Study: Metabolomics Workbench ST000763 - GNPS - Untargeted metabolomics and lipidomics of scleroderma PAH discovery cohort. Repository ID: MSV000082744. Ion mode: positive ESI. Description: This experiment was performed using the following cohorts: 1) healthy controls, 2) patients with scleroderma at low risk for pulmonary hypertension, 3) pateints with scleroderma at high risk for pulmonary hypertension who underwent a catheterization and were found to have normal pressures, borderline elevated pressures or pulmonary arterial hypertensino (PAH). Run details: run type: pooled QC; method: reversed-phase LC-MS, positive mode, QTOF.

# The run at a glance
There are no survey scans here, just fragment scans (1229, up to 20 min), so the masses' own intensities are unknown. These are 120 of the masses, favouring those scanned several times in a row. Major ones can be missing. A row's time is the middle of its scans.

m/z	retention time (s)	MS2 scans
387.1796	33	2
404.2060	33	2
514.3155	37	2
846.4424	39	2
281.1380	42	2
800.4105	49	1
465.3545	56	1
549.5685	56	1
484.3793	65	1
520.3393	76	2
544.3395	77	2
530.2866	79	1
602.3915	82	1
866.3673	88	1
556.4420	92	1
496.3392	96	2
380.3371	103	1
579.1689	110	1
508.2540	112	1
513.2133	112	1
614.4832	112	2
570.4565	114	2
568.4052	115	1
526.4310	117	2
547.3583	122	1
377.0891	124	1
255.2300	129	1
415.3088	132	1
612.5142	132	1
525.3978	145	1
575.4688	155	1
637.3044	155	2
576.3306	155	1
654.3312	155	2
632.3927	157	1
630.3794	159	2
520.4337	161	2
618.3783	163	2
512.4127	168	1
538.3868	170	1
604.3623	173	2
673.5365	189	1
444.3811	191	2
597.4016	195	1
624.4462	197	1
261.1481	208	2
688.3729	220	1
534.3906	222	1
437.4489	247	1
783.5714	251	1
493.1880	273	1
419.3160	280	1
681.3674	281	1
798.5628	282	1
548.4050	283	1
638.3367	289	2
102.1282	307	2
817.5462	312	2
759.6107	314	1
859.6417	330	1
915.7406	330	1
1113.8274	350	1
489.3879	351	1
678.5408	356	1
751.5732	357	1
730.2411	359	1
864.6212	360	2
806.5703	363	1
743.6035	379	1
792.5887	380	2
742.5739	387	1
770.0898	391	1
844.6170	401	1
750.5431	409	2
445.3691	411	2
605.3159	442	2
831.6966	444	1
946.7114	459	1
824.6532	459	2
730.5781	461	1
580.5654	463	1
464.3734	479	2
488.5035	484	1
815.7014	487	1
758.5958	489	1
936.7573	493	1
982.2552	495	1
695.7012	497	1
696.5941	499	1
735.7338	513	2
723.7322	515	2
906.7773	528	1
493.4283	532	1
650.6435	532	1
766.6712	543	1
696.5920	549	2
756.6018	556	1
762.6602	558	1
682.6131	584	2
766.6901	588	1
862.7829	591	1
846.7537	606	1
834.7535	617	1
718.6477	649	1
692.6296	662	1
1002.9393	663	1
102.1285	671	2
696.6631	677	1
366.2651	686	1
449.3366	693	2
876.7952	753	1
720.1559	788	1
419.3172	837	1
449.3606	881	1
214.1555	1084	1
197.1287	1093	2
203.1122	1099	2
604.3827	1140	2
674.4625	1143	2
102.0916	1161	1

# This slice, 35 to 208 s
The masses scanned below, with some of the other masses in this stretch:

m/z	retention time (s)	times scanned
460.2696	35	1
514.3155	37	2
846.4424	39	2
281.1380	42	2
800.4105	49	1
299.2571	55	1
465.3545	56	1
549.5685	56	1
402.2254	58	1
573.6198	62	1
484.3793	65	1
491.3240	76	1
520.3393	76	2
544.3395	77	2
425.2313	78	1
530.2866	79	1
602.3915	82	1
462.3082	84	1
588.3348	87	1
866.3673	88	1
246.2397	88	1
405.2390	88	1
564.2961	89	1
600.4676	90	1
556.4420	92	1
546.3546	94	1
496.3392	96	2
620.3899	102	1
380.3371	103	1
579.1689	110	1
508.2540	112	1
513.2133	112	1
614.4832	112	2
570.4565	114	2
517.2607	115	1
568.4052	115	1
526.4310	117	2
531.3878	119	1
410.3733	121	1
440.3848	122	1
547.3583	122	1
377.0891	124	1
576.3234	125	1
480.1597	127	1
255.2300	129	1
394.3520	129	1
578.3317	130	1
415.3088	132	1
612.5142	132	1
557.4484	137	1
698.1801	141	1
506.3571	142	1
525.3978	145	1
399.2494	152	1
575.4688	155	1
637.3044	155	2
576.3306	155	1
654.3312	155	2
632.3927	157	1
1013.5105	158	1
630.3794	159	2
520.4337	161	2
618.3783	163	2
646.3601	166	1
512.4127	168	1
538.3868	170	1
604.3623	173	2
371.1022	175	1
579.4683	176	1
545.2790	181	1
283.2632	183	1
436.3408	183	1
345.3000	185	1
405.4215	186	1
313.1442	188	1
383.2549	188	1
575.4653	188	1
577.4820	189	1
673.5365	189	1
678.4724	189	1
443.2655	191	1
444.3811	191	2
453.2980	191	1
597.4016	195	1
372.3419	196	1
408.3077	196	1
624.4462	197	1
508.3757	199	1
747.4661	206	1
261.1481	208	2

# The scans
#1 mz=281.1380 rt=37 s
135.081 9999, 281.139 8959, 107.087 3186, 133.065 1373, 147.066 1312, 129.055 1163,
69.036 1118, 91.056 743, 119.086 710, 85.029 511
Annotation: Composition C15H21O5+; not identified further.
Annotated peaks:
- 85.029 = C4H5O2+
- 107.087 = C8H11+
- 119.086 = C9H11+
- 129.055 = C6H9O3+
- 133.065 = C9H9O+
- 135.081 = C9H11O+
- 147.066 = C6H11O4+
- 281.139 = precursor

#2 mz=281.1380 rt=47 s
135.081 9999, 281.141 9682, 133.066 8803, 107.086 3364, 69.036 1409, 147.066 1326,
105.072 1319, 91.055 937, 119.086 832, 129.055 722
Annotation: Composition C15H21O5+; not identified further.
Annotated peaks:
- 91.055 = C7H7+
- 107.086 = C8H11+
- 119.086 = C9H11+
- 129.055 = C6H9O3+
- 133.066 = C9H9O+
- 135.081 = C9H11O+
- 147.066 = C6H11O4+
- 281.141 = precursor

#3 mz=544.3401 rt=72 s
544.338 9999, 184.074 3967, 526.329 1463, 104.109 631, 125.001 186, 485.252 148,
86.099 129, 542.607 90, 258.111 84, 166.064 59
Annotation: Level 3: LPC 20:4 | C28H50NO7P | [M+H]+.
Annotated peaks:
- 125.001 = C2H6O4P+
- 184.074 = C5H15NO4P+
- 526.329 = C28H49NO6P+ (loss of H2O)
- 544.338 = precursor

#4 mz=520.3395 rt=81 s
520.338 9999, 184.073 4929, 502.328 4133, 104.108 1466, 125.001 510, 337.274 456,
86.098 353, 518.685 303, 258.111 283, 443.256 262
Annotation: [M+H]+ of LPC 18:2, C26H50NO7P (rule-based lipid annotation). Double-bond position and branching are not determined.
Annotated peaks:
- 104.108 = C5H14NO+
- 125.001 = C2H6O4P+
- 184.073 = C5H15NO4P+
- 258.111 = C8H21NO6P+
- 337.274 = C21H37O3+
- 443.256 = C23H40O6P+
- 502.328 = C26H49NO6P+ (loss of H2O)
- 520.338 = precursor

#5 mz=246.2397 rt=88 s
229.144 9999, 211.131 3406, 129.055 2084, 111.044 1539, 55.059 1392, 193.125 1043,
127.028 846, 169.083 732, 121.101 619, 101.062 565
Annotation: Unassigned.

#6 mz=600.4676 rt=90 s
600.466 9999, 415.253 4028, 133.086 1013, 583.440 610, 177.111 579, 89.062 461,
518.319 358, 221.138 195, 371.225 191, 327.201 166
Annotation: [M+NH4]+ of C30H62O10; a weak lead is Polidocanol, CCCCCCCCCCCCOCCOCCOCCOCCOCCOCCOCCOCCOCCO or something close to it.
Annotated peaks:
- 133.086 = C6H13O3+
- 177.111 = C8H17O4+
- 221.138 = C10H21O5+
- 327.201 = C14H31O8+
- 415.253 = C18H39O10+
- 583.440 = C30H63O10+ (loss of NH3)
- 600.466 = precursor

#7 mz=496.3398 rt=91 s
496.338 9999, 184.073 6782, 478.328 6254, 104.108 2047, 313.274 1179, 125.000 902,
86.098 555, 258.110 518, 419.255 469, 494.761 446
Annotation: LPC 16:0, C24H50NO7P, [M+H]+; lysophosphatidylcholine by its class-specific fragments.
Annotated peaks:
- 104.108 = C5H14NO+
- 125.000 = C2H6O4P+
- 184.073 = C5H15NO4P+
- 258.110 = C8H21NO6P+
- 313.274 = C19H37O3+
- 419.255 = C21H40O6P+
- 478.328 = C24H49NO6P+ (loss of H2O)
- 496.338 = precursor

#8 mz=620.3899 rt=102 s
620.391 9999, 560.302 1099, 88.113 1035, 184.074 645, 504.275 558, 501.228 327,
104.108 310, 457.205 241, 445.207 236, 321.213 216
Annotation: Best ion formula, uncertain: C31H59NO9P+.
Annotated peaks:
- 88.113 = C5H14N+
- 104.108 = C5H14NO+
- 184.074 = C5H15NO4P+
- 504.275 = C24H43NO8P+
- 620.391 = precursor

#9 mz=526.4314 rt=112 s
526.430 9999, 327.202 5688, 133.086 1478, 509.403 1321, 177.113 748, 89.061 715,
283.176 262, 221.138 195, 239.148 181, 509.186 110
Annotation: C27H60NO8+; most likely C27H56O8 as [M+NH4]+. No structure assigned.
Annotated peaks:
- 283.176 = C12H27O7+
- 327.202 = C14H31O8+
- 509.403 = C27H57O8+ (loss of NH3)
- 526.430 = precursor

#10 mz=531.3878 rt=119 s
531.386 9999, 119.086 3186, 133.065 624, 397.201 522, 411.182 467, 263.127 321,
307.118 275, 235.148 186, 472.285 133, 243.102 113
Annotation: Comes out with scan 9, and together they fit one molecule, C27H56O8, as [M+NH4]+ there and [M+Na]+ here. The ion is then C27H56NaO8+.
Annotated peaks:
- 119.086 = C9H11+
- 133.065 = C9H9O+
- 531.386 = precursor

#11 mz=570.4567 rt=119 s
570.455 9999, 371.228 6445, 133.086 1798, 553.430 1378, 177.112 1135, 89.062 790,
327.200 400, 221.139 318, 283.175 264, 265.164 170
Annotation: C29H64NO9+; most likely C29H60O9 as [M+NH4]+. No structure assigned.
Candidates for C29H60O9 [M+NH4]+, with the chance of each:
- 0.23 CCCCCCCCCCCC(C)OCCOCCOCCOCCOCCOCCOCCOCCO
- 0.06 CCCCCCCCCCCCCOCCOCCOCCOCCOCCOCCOCCOCCO
- 0.03 CCCCCCC(CCCCCC)OCCOCCOCCOCCOCCOCCOCCOCCO (in silico)
- 0.68 not listed
Annotated peaks:
- 133.086 = C6H13O3+
- 177.112 = C8H17O4+
- 221.139 = C10H21O5+
- 283.175 = C12H27O7+
- 371.228 = C16H35O9+
- 553.430 = C29H61O9+ (loss of NH3)
- 570.455 = precursor

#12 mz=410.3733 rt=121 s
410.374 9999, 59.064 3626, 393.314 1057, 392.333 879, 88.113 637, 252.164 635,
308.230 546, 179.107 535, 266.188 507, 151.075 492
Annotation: Not annotated.

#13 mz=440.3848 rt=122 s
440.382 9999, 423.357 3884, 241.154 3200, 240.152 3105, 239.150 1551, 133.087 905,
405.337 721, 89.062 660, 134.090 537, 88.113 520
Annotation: By mass alone: 88.113 C5H14N+.

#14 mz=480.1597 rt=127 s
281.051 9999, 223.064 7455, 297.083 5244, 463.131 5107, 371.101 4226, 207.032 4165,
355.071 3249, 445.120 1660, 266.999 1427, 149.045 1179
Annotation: Unassigned.

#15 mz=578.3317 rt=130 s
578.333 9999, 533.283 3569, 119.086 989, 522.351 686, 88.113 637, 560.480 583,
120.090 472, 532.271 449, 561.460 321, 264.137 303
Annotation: By mass alone: 119.086 C9H11+, 88.113 C5H14N+.

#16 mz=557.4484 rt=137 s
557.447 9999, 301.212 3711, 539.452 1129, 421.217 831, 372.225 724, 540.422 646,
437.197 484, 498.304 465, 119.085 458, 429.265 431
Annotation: Neutral losses: NH3 to 540.422. By mass alone: 119.085 C9H11+.

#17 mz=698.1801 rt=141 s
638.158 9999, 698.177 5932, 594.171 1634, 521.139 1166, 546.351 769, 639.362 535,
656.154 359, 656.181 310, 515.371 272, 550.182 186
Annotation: Neutral losses: C2H4O2 to 638.158. Ranked ion formulas (unconfirmed): C44H28NO8+, score 0.12.

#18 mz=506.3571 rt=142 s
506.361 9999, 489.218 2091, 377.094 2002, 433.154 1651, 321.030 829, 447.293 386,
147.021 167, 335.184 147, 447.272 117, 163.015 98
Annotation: Best ion formula, uncertain: C26H53NO6P+.

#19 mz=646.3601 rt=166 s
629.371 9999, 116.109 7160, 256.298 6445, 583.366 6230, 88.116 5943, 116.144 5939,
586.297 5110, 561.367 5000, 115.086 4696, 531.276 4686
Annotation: By mass alone: 116.144 C7H18N+, 115.086 C5H11N2O+.

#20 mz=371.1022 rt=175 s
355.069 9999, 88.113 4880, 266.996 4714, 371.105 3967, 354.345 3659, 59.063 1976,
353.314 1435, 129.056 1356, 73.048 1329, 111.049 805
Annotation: Likely siloxane background ion.

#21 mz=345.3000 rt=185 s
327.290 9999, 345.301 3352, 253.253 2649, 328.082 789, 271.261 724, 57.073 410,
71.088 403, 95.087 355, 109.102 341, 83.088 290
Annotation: Tentatively the lipid MG 17:0 (C20H40O4, [M+H]+). A better scan would help confirm this.
Annotated peaks:
- 253.253 = C17H33O+ (loss of C3H8O3)
- 327.290 = C20H39O3+ (loss of H2O)
- 345.301 = precursor

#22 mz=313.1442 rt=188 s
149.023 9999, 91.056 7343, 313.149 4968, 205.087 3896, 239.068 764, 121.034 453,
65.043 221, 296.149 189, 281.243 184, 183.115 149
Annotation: Likely Benzyl butyl phthalate, CCCCOC(=O)c1ccccc1C(=O)OCc1ccccc1 or a close isomer (C19H20O4, [M+H]+). Likely class: Benzene and substituted derivatives. A better scan would help confirm this.
Annotated peaks:
- 149.023 = C8H5O3+
- 205.087 = C12H13O3+

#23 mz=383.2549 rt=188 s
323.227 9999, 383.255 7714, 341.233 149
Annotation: Appears at about the same time as scan 21, and together they fit one molecule, C20H40O4, as [M+H]+ there and [M+K]+ here. The ion is then C20H40KO4+.

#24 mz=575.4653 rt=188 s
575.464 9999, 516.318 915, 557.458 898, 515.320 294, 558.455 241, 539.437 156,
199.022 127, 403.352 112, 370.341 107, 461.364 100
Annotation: Neutral losses: H2O to 557.458.

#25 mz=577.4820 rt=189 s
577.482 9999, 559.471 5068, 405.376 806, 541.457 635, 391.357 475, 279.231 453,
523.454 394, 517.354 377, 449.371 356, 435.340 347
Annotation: Best ion formula, uncertain: C36H65O5+.
Annotated peaks:
- 279.231 = C18H31O2+
- 391.357 = C26H47O2+
- 405.376 = C27H49O2+
- 523.454 = C36H59O2+ (loss of 3 H2O)
- 559.471 = C36H63O4+ (loss of H2O)
- 577.482 = precursor

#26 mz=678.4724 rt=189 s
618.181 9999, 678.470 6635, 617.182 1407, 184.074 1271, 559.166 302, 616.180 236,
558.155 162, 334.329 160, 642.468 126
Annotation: Best ion formula, uncertain: C35H69NO9P+. Much of the strong signal is not assigned to this ion.

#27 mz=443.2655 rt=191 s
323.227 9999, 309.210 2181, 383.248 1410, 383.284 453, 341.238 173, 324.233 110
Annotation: Ranked ion formulas (unconfirmed): C24H35N4O4+, score 0.11.

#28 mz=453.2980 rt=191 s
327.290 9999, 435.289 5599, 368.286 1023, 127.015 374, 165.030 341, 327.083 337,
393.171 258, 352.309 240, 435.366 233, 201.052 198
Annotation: C22H46O7P+; most likely C22H45O7P as [M+H]+. No structure assigned.
Candidates for C22H45O7P [M+H]+, with the chance of each:
- 0.15 CCCCCCCCCCCCCCCCC(=O)OCC(O)COP(=O)(OC)OC (in silico)
- 0.85 not listed
Annotated peaks:
- 327.290 = C20H39O3+
- 435.289 = C22H44O6P+ (loss of H2O)

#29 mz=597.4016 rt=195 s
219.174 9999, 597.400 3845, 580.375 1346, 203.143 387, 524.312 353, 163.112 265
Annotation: Neutral losses: NH3 to 580.375. Ranked ion formulas (unconfirmed): C34H53N4O5+, score 0.41.

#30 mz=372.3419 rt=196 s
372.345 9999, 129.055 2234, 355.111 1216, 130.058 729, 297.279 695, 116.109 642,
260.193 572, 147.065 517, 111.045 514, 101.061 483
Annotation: By mass alone: 111.045 C6H7O2+.

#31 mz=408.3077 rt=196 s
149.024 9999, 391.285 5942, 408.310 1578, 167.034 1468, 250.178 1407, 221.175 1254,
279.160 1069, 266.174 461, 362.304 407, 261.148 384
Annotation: C24H42NO4+; most likely C24H38O4 as [M+NH4]+. No structure assigned.
Annotated peaks:
- 149.024 = C8H5O3+
- 167.034 = C8H7O4+
- 221.175 = C11H25O4+
- 279.160 = C16H23O4+
- 362.304 = C23H40NO2+ (loss of CH2O2)
- 391.285 = C24H39O4+ (loss of NH3)
- 408.310 = precursor

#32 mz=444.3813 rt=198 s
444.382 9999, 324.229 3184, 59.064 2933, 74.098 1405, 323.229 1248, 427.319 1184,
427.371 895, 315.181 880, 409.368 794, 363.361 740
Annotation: No confident match or formula.

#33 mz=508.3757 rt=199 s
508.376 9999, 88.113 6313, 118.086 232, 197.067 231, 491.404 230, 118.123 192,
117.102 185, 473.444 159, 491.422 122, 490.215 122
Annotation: Best ion formula, uncertain: C28H55KNO4+. This ion alone may not settle the call.
Annotated peaks:
- 88.113 = C5H14N+
- 508.376 = precursor

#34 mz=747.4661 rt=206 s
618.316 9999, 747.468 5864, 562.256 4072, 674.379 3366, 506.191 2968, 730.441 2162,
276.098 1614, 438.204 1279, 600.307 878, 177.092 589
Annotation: Neutral losses: NH3 to 730.441. Ranked ion formulas (unconfirmed): C43H63N4O7+, score 0.08.

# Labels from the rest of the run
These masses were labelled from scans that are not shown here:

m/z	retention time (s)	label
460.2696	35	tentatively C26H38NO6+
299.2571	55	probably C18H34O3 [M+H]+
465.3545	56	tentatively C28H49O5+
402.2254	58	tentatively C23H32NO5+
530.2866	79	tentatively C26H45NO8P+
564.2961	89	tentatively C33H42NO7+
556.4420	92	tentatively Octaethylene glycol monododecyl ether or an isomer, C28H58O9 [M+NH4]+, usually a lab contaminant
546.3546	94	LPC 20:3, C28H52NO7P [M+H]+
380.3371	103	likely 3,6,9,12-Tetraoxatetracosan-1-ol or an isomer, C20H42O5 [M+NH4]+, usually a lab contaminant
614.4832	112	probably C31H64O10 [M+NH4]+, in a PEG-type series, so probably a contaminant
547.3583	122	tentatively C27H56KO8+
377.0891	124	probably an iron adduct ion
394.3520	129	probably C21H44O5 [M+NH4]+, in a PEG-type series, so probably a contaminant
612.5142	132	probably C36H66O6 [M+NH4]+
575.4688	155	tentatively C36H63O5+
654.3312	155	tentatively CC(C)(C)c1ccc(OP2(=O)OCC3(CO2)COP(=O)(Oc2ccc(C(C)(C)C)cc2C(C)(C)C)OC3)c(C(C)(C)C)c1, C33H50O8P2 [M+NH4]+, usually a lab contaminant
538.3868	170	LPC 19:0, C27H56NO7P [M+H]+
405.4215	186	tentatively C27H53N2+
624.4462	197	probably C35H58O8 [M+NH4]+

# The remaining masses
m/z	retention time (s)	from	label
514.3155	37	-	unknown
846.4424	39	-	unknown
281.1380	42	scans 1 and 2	C15H21O5+
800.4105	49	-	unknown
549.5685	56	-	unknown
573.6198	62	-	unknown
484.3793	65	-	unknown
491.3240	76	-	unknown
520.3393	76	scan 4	LPC 18:2, C26H50NO7P [M+H]+
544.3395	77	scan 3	LPC 20:4, C28H50NO7P [M+H]+
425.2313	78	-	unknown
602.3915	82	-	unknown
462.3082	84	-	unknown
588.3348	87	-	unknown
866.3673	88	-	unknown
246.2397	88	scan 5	unknown
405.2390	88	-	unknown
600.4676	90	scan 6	tentatively Polidocanol or an isomer, C30H62O10 [M+NH4]+, usually a lab contaminant
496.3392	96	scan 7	LPC 16:0, C24H50NO7P [M+H]+
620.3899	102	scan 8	tentatively C31H59NO9P+
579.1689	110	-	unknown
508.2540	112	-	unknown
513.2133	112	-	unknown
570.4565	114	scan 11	probably C29H60O9 [M+NH4]+, in a PEG-type series, so probably a contaminant
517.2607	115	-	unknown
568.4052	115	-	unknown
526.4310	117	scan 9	probably C27H56O8 [M+NH4]+, in a PEG-type series, so probably a contaminant
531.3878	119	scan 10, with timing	probably [M+Na]+ of the molecule that gives 526.4310 (C27H56O8), in a PEG-type series, so probably a contaminant
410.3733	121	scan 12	unknown
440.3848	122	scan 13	unknown
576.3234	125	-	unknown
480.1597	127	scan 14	unknown
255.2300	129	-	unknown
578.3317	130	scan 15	unknown
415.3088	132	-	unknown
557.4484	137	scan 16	unknown
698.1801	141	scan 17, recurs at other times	unknown (perhaps background, or a peak's tail)
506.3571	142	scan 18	tentatively C26H53NO6P+
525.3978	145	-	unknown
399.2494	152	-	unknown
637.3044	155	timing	probably [M+H]+ of the molecule that gives 654.3312 (C33H50O8P2), usually a lab contaminant
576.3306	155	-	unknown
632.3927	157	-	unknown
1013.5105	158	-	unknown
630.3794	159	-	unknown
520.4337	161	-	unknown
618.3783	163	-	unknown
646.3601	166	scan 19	unknown
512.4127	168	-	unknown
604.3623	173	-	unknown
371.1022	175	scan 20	probably a siloxane background ion
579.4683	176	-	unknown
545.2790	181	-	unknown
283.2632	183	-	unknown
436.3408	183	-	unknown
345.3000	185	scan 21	tentatively MG 17:0, C20H40O4 [M+H]+
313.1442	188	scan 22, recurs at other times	likely Benzyl butyl phthalate or an isomer, C19H20O4 [M+H]+, usually a lab contaminant (perhaps background, or a peak's tail)
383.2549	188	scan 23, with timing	probably [M+K]+ of the molecule that gives 345.3000 (tentatively MG 17:0)
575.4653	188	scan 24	unknown
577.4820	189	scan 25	tentatively C36H65O5+
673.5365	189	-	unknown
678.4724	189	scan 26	tentatively C35H69NO9P+ (the spectrum may be mixed)
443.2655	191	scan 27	unknown
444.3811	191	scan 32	unknown
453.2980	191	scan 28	probably C22H45O7P [M+H]+
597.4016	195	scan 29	unknown
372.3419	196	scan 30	unknown
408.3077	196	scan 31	probably C24H38O4 [M+NH4]+
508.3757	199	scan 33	tentatively C28H55KNO4+
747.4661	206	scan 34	unknown
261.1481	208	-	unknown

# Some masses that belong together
- At 117 s, 2 masses probably come from one molecule, C27H56O8, in a PEG-type series, so probably a contaminant: 526.4310 [M+NH4]+ and 531.3878 [M+Na]+.
- At 155 s, 2 masses probably come from one molecule, tentatively CC(C)(C)c1ccc(OP2(=O)OCC3(CO2)COP(=O)(Oc2ccc(C(C)(C)C)cc2C(C)(C)C)OC3)c(C(C)(C)C)c1 (C33H50O8P2), usually a lab contaminant: 654.3312 [M+NH4]+ and 637.3044 [M+H]+.
- At 185 s, 2 masses probably come from one molecule, tentatively MG 17:0 (C20H40O4): 345.3000 [M+H]+ and 383.2549 [M+K]+.